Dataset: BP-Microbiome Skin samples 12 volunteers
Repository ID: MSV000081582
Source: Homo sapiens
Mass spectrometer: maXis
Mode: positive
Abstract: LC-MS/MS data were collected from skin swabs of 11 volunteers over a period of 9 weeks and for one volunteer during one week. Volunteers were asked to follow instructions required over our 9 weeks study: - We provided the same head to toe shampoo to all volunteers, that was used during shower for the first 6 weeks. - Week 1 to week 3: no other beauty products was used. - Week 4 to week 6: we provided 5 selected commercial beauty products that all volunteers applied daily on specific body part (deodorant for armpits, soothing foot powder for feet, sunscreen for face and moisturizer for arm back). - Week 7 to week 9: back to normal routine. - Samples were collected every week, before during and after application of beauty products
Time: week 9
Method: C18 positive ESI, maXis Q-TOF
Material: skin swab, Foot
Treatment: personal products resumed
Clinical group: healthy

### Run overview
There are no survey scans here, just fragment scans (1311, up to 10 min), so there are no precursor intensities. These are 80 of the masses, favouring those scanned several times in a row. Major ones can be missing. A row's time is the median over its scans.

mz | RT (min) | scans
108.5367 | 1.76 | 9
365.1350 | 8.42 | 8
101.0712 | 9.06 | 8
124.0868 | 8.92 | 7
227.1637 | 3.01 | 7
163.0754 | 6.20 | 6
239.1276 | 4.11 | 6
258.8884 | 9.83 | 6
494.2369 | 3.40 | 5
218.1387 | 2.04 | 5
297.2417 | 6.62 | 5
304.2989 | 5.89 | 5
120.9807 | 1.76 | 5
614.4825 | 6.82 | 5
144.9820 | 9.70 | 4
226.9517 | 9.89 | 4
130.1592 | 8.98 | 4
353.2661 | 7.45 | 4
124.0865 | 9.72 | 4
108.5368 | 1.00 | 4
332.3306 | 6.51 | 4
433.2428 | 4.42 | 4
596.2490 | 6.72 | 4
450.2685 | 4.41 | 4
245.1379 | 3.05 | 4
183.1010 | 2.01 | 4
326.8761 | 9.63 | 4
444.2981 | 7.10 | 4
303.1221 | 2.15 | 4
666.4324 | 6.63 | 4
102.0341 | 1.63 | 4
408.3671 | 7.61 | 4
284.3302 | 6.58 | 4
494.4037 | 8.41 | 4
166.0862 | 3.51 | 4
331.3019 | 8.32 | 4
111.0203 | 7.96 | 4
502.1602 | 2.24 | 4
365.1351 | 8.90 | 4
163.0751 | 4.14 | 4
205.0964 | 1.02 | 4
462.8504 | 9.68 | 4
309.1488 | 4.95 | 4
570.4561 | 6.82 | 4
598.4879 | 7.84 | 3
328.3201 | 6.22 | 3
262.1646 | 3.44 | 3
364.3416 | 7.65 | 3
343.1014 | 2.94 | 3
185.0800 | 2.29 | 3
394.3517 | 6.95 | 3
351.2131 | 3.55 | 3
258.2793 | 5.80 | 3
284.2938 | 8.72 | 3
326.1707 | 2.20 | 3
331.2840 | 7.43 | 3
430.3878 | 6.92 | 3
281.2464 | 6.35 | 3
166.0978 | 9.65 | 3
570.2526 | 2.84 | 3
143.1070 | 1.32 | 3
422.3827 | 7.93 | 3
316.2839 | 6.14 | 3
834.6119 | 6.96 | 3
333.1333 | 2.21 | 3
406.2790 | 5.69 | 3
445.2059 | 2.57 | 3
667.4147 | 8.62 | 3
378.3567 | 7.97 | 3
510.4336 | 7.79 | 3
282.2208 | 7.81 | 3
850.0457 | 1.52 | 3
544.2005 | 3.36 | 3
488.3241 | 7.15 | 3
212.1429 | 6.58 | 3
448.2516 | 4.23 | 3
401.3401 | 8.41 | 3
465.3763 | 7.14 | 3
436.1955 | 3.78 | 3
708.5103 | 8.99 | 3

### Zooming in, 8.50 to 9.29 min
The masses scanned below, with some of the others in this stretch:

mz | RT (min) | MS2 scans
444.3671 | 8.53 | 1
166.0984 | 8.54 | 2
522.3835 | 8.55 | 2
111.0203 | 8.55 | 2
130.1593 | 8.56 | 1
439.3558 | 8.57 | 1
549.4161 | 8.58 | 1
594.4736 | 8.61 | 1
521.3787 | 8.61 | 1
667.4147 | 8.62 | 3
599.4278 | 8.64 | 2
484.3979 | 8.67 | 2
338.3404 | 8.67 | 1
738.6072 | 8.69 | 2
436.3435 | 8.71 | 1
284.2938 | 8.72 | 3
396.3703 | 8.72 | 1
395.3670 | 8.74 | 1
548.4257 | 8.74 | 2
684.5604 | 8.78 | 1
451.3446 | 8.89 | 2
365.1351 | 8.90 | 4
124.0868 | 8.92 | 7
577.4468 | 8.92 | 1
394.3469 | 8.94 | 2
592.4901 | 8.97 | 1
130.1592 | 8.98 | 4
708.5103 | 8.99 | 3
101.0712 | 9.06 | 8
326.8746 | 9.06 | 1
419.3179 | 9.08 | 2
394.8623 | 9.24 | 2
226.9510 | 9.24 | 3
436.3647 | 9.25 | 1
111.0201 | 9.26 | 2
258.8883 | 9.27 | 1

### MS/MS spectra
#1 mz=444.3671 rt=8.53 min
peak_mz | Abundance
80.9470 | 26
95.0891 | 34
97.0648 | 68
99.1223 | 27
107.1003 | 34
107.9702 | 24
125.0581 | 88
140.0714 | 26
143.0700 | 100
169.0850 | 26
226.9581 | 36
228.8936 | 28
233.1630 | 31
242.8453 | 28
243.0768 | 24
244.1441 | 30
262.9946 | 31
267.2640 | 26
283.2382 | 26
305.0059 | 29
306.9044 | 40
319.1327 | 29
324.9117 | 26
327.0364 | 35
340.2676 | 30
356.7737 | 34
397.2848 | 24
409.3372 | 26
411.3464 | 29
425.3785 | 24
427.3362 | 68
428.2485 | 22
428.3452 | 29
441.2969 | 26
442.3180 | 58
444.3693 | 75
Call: Tentative composition C25H50NO5+. A better scan would help confirm this. Some main peaks are unassigned, so the spectrum may be mixed.

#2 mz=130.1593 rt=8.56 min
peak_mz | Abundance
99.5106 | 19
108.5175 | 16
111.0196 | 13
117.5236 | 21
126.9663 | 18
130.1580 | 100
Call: Tentative composition C8H20N+. A better scan would help confirm this.

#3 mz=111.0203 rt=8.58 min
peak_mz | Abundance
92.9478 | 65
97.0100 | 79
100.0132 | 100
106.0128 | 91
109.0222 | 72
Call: Tentative composition C2H8O3P+. A better scan would help confirm this. Some main peaks are unassigned, so the spectrum may be mixed.

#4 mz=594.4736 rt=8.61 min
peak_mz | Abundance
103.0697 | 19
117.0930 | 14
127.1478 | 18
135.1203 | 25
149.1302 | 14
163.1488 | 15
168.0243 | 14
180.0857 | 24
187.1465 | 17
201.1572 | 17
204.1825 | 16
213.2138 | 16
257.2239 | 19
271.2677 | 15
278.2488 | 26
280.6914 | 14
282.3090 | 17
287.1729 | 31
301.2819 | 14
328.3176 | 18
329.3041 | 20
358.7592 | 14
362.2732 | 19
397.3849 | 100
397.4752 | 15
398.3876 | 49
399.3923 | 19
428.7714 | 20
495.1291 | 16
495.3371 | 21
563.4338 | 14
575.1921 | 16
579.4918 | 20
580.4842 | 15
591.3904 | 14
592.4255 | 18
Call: Tentative composition C35H64NO6+.

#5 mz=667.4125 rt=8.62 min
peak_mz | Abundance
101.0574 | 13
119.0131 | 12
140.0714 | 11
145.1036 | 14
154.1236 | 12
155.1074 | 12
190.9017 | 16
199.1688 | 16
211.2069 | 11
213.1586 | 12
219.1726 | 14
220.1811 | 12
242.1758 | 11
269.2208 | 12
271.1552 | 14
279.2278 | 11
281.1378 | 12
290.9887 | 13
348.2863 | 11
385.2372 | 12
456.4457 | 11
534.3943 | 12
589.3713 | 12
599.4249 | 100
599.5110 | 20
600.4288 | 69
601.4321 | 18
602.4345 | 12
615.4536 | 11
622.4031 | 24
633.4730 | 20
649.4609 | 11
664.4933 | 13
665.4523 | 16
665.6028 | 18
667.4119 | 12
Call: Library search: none. Formula: undetermined. Small ions: 154.1236 C9H16NO+, 140.0714 C7H10NO2+.

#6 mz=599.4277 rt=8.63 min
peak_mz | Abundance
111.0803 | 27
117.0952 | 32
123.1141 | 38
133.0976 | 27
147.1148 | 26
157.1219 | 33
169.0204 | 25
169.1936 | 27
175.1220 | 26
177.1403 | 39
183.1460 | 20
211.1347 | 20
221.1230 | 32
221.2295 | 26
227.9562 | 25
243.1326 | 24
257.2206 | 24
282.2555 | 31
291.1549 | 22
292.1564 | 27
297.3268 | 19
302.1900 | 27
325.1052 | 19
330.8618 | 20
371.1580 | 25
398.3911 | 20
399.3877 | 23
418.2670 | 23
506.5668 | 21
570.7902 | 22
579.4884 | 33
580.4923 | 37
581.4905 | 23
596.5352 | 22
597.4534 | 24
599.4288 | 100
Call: Tentative composition C35H60NaO6+. Another ion of the same compound would help confirm this. Some main peaks are unassigned, so the spectrum may be mixed.

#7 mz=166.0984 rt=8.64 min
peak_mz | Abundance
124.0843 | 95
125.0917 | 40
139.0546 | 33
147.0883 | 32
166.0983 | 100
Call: Ion formula C8H12N3O+; adduct and structure open. A better scan would help confirm this. Some main peaks are unassigned, so the spectrum may be mixed.

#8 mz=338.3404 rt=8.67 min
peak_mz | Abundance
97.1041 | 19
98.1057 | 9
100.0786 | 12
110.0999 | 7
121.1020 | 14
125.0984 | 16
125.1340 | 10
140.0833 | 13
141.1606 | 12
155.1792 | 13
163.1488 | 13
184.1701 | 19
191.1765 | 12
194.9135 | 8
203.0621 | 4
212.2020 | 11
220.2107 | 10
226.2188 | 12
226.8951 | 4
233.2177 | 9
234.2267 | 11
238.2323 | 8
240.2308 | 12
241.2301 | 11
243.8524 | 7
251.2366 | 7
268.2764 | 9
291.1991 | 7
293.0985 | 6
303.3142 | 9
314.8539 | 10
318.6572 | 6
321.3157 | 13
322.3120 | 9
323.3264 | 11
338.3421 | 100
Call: Ion formula C22H44NO+; adduct and structure open. A better scan would help confirm this.

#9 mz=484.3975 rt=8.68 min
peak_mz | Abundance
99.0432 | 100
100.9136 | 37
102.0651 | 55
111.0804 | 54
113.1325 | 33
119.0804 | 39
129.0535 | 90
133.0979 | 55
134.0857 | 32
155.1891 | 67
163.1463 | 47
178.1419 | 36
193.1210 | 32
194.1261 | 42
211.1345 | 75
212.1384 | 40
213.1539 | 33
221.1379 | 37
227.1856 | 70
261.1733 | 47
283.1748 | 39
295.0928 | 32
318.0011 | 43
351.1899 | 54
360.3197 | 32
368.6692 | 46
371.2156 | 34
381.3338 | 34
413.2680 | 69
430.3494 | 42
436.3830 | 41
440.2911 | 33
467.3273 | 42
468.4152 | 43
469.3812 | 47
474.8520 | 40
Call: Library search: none. Formula: undetermined. Small ions: 119.0804 C4H11N2O2+, 113.1325 C8H17+, 102.0651 C3H8N3O+.

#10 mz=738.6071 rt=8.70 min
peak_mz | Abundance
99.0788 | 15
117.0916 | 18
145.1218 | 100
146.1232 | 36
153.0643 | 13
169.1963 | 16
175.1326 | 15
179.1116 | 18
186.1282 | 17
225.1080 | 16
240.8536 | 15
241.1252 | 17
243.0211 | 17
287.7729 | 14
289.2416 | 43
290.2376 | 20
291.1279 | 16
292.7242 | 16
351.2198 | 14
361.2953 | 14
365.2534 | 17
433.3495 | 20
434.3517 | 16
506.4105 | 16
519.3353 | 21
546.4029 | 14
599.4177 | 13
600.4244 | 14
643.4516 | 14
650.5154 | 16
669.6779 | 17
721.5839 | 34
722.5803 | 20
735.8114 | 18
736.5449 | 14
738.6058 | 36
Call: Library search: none. Formula: undetermined. Mass differences fit NH3 to 721.5839. Small ions: 169.1963 C12H25+.

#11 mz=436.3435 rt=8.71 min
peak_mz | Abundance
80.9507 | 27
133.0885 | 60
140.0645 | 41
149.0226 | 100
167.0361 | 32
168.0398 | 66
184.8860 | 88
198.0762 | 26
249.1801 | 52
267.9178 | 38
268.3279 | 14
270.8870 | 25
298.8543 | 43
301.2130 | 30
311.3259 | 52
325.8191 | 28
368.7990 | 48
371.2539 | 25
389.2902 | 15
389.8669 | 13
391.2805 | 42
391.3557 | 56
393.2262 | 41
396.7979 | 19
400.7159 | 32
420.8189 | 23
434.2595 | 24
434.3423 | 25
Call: Tentative composition C26H46NO4+. Some main peaks are unassigned, so the spectrum may be mixed.

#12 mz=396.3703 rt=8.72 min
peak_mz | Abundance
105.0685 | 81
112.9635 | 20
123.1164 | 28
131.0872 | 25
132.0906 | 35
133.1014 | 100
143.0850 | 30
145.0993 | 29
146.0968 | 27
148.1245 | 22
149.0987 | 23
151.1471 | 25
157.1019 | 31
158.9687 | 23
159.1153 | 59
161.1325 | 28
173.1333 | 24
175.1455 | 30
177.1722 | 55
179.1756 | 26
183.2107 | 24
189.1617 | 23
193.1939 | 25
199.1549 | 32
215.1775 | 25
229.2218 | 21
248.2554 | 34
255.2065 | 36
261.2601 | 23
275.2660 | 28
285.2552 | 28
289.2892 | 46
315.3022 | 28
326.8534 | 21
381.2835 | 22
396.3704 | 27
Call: Tentative composition C29H47+. The selected precursor is its M+1 isotope peak.

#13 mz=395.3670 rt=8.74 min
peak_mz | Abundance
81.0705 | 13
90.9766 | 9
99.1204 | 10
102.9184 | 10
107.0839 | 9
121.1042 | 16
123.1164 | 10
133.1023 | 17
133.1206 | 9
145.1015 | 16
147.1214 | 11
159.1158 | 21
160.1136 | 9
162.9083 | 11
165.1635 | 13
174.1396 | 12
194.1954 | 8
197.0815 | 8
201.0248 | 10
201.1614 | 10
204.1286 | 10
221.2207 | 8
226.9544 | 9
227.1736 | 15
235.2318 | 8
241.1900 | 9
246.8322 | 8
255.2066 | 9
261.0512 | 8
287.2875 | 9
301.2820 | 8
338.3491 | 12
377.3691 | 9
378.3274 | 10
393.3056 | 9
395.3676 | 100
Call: Tentative composition C29H47+. A better scan would help confirm this.

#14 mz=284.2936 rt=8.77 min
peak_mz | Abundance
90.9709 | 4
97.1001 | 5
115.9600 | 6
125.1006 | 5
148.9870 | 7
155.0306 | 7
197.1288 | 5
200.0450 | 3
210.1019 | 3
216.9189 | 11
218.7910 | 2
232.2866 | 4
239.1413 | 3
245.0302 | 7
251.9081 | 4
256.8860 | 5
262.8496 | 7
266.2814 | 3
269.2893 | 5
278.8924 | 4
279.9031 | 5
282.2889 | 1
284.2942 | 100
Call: Tentative composition C18H38NO+. A better scan would help confirm this.

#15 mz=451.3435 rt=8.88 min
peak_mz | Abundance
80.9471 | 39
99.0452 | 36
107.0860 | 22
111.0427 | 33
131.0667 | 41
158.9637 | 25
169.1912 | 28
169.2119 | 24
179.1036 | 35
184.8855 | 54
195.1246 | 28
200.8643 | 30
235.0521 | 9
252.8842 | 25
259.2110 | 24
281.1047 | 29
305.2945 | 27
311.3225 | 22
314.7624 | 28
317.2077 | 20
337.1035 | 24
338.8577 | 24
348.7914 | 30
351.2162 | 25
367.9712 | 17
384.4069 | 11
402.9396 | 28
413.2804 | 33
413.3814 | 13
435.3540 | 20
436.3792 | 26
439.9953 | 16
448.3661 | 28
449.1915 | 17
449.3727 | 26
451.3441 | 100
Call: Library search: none. Formula: undetermined. Small ions: 107.0860 C8H11+, 99.0452 C5H7O2+.

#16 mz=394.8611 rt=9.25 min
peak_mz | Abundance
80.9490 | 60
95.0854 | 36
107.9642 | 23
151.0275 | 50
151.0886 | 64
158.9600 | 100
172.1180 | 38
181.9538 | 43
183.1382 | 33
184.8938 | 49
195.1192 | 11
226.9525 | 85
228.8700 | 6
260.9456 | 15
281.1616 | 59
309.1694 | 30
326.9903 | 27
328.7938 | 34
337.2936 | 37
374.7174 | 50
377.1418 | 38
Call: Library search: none. Formula: undetermined. Small ions: 172.1180 C6H14N5O+, 95.0854 C7H11+.

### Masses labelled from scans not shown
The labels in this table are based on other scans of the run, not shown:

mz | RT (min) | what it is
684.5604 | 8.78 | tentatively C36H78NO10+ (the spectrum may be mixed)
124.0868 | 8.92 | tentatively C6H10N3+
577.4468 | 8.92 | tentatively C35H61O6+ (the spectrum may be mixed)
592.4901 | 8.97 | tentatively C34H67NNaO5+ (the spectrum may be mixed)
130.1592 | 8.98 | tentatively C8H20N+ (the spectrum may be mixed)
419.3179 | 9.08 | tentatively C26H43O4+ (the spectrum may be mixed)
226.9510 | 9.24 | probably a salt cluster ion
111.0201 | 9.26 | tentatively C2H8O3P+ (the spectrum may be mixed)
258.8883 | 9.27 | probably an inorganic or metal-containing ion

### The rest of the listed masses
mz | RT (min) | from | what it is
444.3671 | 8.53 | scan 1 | tentatively C25H50NO5+ (the spectrum may be mixed)
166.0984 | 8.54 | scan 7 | probably C8H12N3O+ (the spectrum may be mixed)
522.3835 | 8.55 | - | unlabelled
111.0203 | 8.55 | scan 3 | tentatively C2H8O3P+ (the spectrum may be mixed)
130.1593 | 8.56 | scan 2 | tentatively C8H20N+
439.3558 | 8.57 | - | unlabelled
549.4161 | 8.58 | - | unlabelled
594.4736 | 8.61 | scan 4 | tentatively C35H64NO6+
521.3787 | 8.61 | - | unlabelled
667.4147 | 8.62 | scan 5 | unlabelled
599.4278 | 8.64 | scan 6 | tentatively C35H60NaO6+ (the spectrum may be mixed)
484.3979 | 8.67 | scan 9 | unlabelled
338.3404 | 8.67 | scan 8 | probably C22H44NO+
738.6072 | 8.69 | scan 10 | unlabelled
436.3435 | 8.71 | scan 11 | tentatively C26H46NO4+ (the spectrum may be mixed)
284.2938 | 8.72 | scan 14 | tentatively C18H38NO+
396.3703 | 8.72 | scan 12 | perhaps an isotope peak of C29H47+
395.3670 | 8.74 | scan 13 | tentatively C29H47+
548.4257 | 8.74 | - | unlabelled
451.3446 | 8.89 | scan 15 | unlabelled
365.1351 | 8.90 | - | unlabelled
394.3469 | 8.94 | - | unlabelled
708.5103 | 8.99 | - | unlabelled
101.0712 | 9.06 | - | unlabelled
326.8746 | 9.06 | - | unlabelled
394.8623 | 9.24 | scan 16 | unlabelled
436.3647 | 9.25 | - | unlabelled